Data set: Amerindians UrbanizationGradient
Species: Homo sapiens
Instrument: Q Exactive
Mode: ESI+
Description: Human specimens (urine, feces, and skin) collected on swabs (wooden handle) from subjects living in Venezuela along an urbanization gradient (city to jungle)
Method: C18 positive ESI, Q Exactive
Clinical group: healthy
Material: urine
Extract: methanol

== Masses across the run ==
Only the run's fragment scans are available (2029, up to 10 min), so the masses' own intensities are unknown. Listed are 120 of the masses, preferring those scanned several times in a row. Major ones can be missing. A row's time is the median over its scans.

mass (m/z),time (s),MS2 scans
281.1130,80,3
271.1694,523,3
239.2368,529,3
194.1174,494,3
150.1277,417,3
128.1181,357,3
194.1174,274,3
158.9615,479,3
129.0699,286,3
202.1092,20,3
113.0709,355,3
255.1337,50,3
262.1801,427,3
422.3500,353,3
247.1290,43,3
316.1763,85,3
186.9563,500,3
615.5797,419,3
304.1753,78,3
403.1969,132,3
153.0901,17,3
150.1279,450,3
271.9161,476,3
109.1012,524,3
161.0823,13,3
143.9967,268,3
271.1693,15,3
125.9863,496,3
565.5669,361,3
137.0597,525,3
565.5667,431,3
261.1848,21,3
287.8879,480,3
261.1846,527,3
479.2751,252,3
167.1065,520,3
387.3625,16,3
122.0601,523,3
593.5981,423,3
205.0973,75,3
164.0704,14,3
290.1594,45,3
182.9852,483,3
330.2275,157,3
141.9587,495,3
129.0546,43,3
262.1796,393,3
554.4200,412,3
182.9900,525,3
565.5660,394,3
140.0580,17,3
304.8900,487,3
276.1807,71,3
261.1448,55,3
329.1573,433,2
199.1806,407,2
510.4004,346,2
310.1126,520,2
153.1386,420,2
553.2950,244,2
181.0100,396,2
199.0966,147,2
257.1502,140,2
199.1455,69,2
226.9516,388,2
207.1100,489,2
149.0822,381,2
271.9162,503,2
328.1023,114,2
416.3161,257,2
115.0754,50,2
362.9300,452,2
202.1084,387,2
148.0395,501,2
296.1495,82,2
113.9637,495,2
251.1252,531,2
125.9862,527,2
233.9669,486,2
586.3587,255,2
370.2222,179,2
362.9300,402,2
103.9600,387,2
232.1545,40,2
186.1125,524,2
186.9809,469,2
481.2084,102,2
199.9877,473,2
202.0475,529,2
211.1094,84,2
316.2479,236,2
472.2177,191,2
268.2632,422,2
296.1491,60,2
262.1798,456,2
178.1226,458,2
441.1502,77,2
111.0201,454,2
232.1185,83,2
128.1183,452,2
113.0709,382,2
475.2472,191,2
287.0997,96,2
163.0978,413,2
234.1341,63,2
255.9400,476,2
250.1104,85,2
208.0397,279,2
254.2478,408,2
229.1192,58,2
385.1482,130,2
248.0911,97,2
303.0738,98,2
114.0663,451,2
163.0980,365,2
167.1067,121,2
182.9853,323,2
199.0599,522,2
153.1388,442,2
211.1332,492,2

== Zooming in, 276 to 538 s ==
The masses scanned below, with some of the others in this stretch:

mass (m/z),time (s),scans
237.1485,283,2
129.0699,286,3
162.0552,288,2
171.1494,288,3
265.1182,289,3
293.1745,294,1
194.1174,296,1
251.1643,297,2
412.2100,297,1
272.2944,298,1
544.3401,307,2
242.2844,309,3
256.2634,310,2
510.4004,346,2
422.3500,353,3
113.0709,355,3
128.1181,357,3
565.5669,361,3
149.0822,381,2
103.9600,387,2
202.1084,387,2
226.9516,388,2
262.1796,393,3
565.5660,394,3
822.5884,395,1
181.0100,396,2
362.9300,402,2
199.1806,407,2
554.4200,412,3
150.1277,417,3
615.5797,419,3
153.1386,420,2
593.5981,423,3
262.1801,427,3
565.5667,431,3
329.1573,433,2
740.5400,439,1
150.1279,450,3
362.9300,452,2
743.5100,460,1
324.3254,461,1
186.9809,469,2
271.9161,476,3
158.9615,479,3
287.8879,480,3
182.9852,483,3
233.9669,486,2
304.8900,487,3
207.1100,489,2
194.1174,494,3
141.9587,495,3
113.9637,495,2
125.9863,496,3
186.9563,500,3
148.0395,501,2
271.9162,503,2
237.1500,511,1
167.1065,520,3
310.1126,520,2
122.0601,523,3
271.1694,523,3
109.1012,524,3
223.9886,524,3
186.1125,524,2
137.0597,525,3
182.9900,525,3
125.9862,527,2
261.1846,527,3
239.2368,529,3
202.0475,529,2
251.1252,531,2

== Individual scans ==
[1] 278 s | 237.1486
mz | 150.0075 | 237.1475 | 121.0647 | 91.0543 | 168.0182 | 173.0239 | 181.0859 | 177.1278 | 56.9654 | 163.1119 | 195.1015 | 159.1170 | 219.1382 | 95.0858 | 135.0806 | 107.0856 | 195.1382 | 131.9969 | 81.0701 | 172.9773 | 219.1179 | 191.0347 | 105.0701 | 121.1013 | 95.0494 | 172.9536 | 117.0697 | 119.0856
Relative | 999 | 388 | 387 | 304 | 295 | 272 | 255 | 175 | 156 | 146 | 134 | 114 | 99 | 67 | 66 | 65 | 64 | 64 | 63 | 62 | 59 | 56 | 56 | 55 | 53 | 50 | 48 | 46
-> Composition C14H21O3+; not identified further. A better scan would help confirm this.

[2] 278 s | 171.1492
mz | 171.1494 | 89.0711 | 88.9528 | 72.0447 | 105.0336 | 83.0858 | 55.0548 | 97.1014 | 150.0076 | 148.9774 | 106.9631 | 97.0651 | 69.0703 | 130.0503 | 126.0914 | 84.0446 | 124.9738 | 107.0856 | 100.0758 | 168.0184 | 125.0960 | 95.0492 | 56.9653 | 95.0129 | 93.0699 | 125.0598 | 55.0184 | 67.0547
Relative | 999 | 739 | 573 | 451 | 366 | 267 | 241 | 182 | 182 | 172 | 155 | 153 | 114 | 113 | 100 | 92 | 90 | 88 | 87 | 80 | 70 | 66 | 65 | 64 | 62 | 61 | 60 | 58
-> Peaks explained: 89.0711 C3H9N2O+, 83.0858 C6H11+, 72.0447 C3H6NO+, 55.0548 C4H7+. Ion C9H19N2O+, likely [M+H]+ of C9H18N2O; structure open. (p = 0.88)

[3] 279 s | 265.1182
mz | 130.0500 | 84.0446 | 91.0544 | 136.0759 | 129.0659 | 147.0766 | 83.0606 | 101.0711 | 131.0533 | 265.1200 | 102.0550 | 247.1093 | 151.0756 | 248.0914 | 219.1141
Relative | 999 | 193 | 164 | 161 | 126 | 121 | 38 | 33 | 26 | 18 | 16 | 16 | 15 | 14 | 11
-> Neutral losses: C5H7NO3 (pyroglutamic acid) to 136.0759. Marker ions: 91.0544 benzyl/tropylium. Putatively Phenylacetylglutamine (C13H16N2O4, [M+H]+): c1ccccc1CC(=O)NC(CCC(N)=O)C(=O)O. Belongs to Organic acids and derivatives > Carboxylic acids and derivatives.

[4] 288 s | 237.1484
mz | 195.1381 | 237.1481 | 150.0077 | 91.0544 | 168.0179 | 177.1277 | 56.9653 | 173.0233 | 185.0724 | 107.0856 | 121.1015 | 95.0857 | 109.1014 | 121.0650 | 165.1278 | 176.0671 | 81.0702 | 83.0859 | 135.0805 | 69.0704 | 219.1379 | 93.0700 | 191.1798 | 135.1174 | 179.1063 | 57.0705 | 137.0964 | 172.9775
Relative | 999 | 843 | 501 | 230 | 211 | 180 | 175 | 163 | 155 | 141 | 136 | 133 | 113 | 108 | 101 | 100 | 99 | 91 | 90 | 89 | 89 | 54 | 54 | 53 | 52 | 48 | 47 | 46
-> Assigned product ions: 195.1381 C12H19O2+, 91.0544 C7H7+. Composition C14H21O3+; not identified further. (p = 1.00)

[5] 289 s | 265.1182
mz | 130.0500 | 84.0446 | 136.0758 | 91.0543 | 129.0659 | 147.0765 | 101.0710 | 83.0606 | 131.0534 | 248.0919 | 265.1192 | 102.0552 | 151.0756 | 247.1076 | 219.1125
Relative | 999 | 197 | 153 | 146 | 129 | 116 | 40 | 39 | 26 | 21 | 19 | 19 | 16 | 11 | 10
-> Neutral losses: C5H7NO3 (pyroglutamic acid) to 136.0758. Diagnostic: 91.0543 benzyl/tropylium. Putatively Phenylacetylglutamine (C13H16N2O4, [M+H]+): NC(=O)CCC(NC(=O)Cc1ccccc1)C(=O)O. (Organic acids and derivatives / Carboxylic acids and derivatives)

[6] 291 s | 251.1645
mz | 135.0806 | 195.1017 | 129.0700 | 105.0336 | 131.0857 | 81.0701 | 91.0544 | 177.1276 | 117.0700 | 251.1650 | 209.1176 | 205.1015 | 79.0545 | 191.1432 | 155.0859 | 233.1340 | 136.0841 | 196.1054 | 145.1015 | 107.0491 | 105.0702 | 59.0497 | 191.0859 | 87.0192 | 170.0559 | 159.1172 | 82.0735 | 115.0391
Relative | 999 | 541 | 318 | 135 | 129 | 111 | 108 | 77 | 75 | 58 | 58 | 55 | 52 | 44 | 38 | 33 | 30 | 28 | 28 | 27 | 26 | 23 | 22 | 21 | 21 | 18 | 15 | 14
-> Ion C15H23O3+, likely [M+H]+ of C15H22O3; structure open. (p = 0.96)

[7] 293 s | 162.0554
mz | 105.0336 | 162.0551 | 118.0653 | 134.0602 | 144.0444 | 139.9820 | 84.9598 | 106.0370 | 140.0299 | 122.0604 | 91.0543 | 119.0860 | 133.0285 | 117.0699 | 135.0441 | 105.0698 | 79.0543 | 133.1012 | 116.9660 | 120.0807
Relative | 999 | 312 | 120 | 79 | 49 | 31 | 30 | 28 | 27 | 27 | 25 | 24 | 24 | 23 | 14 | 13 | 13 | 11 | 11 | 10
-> Fragments: 134.0602 C8H8NO+, 118.0653 C8H8N+, 105.0336 C7H5O+. Composition C9H8NO2+; not identified further. (p = 0.99)

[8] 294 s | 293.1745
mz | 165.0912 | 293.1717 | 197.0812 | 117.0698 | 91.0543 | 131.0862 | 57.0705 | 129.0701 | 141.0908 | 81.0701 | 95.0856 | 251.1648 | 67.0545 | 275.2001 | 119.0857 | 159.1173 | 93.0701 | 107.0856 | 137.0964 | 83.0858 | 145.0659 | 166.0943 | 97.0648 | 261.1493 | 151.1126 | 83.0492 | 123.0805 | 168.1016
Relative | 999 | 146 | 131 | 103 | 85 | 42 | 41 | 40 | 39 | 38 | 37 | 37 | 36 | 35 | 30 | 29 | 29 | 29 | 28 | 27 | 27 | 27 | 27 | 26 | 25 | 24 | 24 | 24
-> Fragment formulas: 197.0812 C10H13O4+, 165.0912 C10H13O2+, 117.0698 C9H9+. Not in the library, but it fragments like 5'-Carboxy-alpha-chromanol (Cc1c(C)c2c(c(C)c1O)CCC(C)(CCCC(C)C(=O)O)O2) offset by -28.0313 = -C2H4. Formula C17H24O4, [M+H]+. Treat the relationship as a lead only.

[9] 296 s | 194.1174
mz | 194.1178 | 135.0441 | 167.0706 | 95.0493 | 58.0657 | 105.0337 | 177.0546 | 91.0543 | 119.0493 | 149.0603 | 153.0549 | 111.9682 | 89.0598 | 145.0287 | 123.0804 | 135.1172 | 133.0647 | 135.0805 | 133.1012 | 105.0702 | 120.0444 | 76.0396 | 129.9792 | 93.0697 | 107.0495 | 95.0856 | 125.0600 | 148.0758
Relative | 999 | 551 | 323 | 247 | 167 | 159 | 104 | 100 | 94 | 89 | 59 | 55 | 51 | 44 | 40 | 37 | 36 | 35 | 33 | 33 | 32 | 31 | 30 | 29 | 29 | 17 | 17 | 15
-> Assigned ions: 135.0441 C8H7O2+, 95.0493 C6H7O+. Composition C11H16NO2+; not identified further. (p = 0.97)

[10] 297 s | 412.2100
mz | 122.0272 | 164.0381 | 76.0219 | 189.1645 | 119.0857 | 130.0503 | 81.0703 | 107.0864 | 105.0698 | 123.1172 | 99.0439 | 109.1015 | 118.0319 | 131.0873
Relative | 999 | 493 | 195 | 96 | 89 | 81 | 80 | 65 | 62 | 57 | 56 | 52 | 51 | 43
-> Formula candidates: C18H39NO3PS2+ 0.09. Fragments with one fitting formula: 130.0503 C5H8NO3+, 119.0857 C9H11+, 107.0864 C8H11+, 105.0698 C8H9+, 81.0703 C6H9+.

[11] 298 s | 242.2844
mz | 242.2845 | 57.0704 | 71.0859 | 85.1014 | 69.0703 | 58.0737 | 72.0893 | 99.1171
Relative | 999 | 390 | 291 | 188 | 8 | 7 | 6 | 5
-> Composition C16H36N+; not identified further. (p = 1.00) Likely class: Organonitrogen compounds.

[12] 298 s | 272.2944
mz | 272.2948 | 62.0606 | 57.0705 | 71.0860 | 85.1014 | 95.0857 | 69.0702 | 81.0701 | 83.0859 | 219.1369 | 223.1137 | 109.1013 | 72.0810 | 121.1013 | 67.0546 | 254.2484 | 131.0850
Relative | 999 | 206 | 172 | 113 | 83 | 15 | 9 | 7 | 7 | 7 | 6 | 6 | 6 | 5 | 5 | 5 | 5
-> Ion C17H38NO+, likely [M+H]+ of C17H37NO; structure open. (p = 0.98).
Ranked candidates for C17H37NO [M+H]+: CCCCCCCCCCCCCC(C)NCCO (in silico), p=0.12 | 2-pentadecoxyethanamine, CCCCCCCCCCCCCCCOCCN, p=0.10 | none of these, p=0.78

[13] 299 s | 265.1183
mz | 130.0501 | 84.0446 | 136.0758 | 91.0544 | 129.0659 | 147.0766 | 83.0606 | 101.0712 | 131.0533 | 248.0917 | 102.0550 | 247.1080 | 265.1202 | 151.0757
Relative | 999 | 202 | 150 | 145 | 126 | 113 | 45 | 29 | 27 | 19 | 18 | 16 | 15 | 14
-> The precursor loses C5H7NO3 (pyroglutamic acid) to 136.0758. Characteristic ions: 91.0544 benzyl/tropylium. C13H16N2O4, seen as [M+H]+. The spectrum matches Phenylacetylglutamine, NC(=O)CCC(NC(=O)Cc1ccccc1)C(=O)O (MSI level 2). Class: Organic acids and derivatives / Carboxylic acids and derivatives.

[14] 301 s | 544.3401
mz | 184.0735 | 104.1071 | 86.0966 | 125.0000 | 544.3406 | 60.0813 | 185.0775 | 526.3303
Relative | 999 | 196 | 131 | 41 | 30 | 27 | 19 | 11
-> Assigned ions: 184.0735 C5H15NO4P+, 125.0000 C2H6O4P+, 104.1071 C5H14NO+, 86.0966 C5H12N+. Fragments are those of a lysophosphatidylcholine. Mass fits LPC 20:4, C28H50NO7P, as [M+H]+.

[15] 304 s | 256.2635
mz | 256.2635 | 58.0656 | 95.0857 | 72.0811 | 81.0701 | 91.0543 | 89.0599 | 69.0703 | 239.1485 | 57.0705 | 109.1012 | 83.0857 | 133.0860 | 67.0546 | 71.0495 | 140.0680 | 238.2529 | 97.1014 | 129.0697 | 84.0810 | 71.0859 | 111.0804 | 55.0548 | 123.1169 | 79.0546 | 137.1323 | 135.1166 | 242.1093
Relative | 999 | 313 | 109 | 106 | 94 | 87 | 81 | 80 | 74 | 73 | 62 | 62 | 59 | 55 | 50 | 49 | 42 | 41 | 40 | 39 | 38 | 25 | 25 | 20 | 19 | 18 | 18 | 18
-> Assigned ions: 95.0857 C7H11+, 81.0701 C6H9+, 69.0703 C5H9+. Composition C16H34NO+; not identified further. (p = 0.96)

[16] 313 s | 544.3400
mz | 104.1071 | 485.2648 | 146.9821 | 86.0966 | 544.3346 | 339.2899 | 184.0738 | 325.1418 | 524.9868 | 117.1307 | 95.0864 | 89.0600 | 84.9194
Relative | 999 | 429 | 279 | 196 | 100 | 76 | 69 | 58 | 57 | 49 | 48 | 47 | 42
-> The precursor loses C3H9N (trimethylamine) to 485.2648. Diagnostic: 104.1071 choline. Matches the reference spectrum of LPC 18:1: C26H52NO7P, ion [M+Na]+. (lysophosphatidylcholine)

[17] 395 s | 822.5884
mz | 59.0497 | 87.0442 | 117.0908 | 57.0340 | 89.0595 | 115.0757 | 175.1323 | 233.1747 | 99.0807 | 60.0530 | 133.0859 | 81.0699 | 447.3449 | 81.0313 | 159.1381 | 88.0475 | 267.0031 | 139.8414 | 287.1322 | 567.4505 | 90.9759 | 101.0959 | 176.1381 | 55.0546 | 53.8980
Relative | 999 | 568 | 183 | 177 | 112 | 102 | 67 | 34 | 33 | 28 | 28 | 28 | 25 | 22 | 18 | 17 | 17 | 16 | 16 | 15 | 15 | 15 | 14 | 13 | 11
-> Fragments with one fitting formula: 115.0757 C6H11O2+, 89.0595 C4H9O2+, 87.0442 C4H7O2+, 59.0497 C3H7O+, 57.0340 C3H5O+.

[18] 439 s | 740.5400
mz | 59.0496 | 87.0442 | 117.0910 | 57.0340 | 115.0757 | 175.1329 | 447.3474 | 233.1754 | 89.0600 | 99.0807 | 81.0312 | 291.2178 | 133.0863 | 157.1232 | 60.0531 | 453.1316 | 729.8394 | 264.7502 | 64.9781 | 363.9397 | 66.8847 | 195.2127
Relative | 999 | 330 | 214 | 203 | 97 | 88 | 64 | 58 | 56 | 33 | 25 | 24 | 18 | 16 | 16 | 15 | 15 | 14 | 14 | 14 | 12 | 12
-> Fragments with one fitting formula: 117.0910 C6H13O2+, 115.0757 C6H11O2+, 87.0442 C4H7O2+, 59.0496 C3H7O+, 57.0340 C3H5O+.

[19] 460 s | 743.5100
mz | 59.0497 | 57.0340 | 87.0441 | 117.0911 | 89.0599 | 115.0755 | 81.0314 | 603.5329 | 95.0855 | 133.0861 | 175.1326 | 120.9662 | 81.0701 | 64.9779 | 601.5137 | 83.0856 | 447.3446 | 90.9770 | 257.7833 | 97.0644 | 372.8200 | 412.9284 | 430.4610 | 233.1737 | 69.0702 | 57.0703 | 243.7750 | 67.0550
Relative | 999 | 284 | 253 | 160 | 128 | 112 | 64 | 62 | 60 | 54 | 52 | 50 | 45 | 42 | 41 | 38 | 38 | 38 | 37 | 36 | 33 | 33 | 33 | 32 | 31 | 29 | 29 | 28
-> Formula candidates: C44H71O9+ 0.64. The first would be C44H70O9 as [M+H]+. If C44H71O9+: fragment formulas: 59.0497 C3H7O+, 57.0340 C3H5O+.

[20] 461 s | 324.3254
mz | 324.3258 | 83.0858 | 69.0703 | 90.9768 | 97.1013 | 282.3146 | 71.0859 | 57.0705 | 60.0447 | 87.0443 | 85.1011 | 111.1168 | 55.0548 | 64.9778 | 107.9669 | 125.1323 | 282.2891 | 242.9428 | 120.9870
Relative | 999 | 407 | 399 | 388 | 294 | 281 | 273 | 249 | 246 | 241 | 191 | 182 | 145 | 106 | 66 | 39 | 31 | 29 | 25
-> Fragment formulas: 282.3146 C19H40N+, 97.1013 C7H13+, 83.0858 C6H11+, 69.0703 C5H9+. Composition C21H42NO+; not identified further. (p = 1.00)

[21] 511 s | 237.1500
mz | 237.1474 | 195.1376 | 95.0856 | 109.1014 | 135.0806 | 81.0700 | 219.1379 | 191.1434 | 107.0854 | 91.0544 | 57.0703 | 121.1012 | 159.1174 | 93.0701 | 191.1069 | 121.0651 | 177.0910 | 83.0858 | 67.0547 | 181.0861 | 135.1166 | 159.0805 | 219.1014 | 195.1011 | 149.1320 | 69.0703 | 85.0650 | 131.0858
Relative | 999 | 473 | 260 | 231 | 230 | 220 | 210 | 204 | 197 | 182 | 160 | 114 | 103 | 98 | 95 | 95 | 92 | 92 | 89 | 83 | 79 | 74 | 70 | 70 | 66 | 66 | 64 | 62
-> Fragments with one fitting formula: 135.0806 C9H11O+, 109.1014 C8H13+, 107.0854 C8H11+, 95.0856 C7H11+, 81.0700 C6H9+.

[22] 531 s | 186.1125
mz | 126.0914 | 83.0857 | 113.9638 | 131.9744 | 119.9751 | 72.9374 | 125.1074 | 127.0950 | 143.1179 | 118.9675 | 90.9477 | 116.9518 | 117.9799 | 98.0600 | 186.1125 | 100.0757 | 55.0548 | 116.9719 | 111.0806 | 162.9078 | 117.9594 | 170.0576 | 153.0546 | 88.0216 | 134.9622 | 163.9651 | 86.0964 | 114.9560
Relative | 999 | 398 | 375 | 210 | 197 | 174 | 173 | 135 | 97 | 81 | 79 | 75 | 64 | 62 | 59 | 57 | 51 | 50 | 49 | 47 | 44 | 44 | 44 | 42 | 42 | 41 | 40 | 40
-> Fragment formulas: 126.0914 C7H12NO+, 98.0600 C5H8NO+, 83.0857 C6H11+. Ion C9H16NO3+, likely [M+H]+ of C9H15NO3; structure open. (p = 0.88)

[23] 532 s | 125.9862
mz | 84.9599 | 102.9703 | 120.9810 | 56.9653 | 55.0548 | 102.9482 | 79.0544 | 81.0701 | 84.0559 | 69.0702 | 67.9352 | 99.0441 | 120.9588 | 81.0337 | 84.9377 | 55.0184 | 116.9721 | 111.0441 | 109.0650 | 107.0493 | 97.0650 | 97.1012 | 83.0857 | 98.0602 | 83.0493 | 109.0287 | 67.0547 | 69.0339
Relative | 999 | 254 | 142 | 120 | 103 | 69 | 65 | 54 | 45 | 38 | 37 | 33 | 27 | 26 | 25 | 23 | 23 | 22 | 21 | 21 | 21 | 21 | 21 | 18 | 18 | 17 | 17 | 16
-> Reads as calcium adduct ion (CaC3H4NO2+). (p = 0.65)

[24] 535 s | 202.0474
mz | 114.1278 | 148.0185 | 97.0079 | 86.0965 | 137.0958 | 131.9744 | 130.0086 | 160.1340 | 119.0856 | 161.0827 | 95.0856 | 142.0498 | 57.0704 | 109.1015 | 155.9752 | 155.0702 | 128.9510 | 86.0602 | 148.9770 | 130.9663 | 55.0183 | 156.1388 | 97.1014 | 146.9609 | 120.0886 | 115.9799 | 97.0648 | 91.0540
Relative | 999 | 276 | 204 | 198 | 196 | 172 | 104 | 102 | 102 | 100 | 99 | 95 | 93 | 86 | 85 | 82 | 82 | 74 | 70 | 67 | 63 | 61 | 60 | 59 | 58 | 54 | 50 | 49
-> Composition C9H9NNaO3+; not identified further. This ion alone may not settle the call. Much of the strong signal is not assigned to this ion.

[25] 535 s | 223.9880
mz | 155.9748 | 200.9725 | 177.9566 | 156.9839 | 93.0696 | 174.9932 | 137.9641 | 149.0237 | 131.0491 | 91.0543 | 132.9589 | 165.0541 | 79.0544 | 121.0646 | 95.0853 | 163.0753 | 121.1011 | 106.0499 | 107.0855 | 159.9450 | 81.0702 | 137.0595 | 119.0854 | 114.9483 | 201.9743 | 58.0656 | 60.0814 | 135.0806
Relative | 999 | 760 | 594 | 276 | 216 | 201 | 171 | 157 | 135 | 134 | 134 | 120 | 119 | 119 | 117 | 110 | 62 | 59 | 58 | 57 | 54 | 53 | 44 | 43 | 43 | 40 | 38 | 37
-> Likely inorganic or metal-containing ion. (p = 0.80)

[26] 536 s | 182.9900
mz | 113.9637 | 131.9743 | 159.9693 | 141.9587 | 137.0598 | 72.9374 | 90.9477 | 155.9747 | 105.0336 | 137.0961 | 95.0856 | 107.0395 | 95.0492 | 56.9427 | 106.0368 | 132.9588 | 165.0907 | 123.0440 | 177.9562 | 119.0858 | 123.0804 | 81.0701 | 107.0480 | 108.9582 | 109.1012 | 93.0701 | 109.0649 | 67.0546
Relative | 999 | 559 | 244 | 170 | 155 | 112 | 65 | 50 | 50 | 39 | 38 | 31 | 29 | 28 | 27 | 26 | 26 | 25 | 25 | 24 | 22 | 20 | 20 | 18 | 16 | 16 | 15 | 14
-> Likely inorganic or metal-containing ion. (p = 0.80)

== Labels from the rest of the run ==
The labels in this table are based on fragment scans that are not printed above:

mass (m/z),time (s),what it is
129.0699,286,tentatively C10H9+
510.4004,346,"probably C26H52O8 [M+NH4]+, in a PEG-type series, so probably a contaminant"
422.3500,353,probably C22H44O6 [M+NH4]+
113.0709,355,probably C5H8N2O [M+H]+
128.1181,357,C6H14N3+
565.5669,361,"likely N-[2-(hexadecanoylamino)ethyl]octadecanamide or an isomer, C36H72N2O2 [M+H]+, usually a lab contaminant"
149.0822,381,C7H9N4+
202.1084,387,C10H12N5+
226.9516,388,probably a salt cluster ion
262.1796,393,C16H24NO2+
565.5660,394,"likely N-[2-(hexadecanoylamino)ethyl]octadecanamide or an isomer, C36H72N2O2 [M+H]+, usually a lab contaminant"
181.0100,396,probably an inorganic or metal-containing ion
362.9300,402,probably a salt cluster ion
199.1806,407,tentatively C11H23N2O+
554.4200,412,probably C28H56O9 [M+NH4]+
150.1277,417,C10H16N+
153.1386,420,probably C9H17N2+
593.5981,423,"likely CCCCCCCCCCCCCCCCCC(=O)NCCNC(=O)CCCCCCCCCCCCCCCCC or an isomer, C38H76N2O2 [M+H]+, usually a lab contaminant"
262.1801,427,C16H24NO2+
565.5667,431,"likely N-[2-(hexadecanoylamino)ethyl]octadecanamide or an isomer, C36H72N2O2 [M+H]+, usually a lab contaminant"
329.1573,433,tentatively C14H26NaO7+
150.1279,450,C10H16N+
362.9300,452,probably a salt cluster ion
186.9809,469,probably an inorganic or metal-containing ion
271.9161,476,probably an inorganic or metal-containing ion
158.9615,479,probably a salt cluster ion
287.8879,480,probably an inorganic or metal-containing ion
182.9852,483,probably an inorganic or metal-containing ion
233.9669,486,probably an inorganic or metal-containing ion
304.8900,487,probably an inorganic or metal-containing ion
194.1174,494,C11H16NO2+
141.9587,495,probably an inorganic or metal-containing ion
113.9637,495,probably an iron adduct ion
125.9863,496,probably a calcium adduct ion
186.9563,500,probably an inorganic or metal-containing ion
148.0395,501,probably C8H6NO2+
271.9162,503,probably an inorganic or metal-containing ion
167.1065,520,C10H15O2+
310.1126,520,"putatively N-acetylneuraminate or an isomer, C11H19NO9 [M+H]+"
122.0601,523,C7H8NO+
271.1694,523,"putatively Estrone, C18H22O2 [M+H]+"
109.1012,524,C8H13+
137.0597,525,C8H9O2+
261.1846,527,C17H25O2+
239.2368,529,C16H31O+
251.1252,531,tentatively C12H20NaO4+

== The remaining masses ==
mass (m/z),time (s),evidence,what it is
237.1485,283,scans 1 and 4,probably C14H21O3+
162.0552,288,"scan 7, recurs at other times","C9H8NO2+ (perhaps background, or a peak's tail)"
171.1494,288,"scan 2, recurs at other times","probably C9H18N2O [M+H]+ (perhaps background, or a peak's tail)"
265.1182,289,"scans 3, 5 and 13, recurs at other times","putatively Phenylacetylglutamine, C13H16N2O4 [M+H]+ (perhaps background, or a peak's tail)"
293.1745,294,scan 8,probably C17H24O4 [M+H]+
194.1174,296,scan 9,C11H16NO2+
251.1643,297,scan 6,probably C15H22O3 [M+H]+
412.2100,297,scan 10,not assigned
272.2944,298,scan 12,probably C17H37NO [M+H]+
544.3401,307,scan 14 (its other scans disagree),"LPC 20:4, C28H50NO7P [M+H]+"
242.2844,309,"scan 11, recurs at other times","C16H36N+ (perhaps background, or a peak's tail)"
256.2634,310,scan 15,C16H34NO+
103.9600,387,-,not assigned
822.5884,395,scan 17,not assigned
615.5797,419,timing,"probably [M+Na]+ of the molecule that gives 593.5981 (C38H76N2O2), usually a lab contaminant"
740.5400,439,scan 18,not assigned
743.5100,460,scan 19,not assigned
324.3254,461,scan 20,C21H42NO+
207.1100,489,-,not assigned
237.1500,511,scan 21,not assigned
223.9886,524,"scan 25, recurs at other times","probably an inorganic or metal-containing ion (perhaps background, or a peak's tail)"
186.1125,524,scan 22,probably C9H15NO3 [M+H]+
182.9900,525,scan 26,probably an inorganic or metal-containing ion
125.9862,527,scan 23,probably a calcium adduct ion
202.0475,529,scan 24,probably C9H9NNaO3+ (the spectrum may be mixed)

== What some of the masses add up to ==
- At 423 s, 2 masses probably come from one molecule, likely CCCCCCCCCCCCCCCCCC(=O)NCCNC(=O)CCCCCCCCCCCCCCCCC or an isomer (C38H76N2O2), usually a lab contaminant: 593.5981 [M+H]+ and 615.5797 [M+Na]+.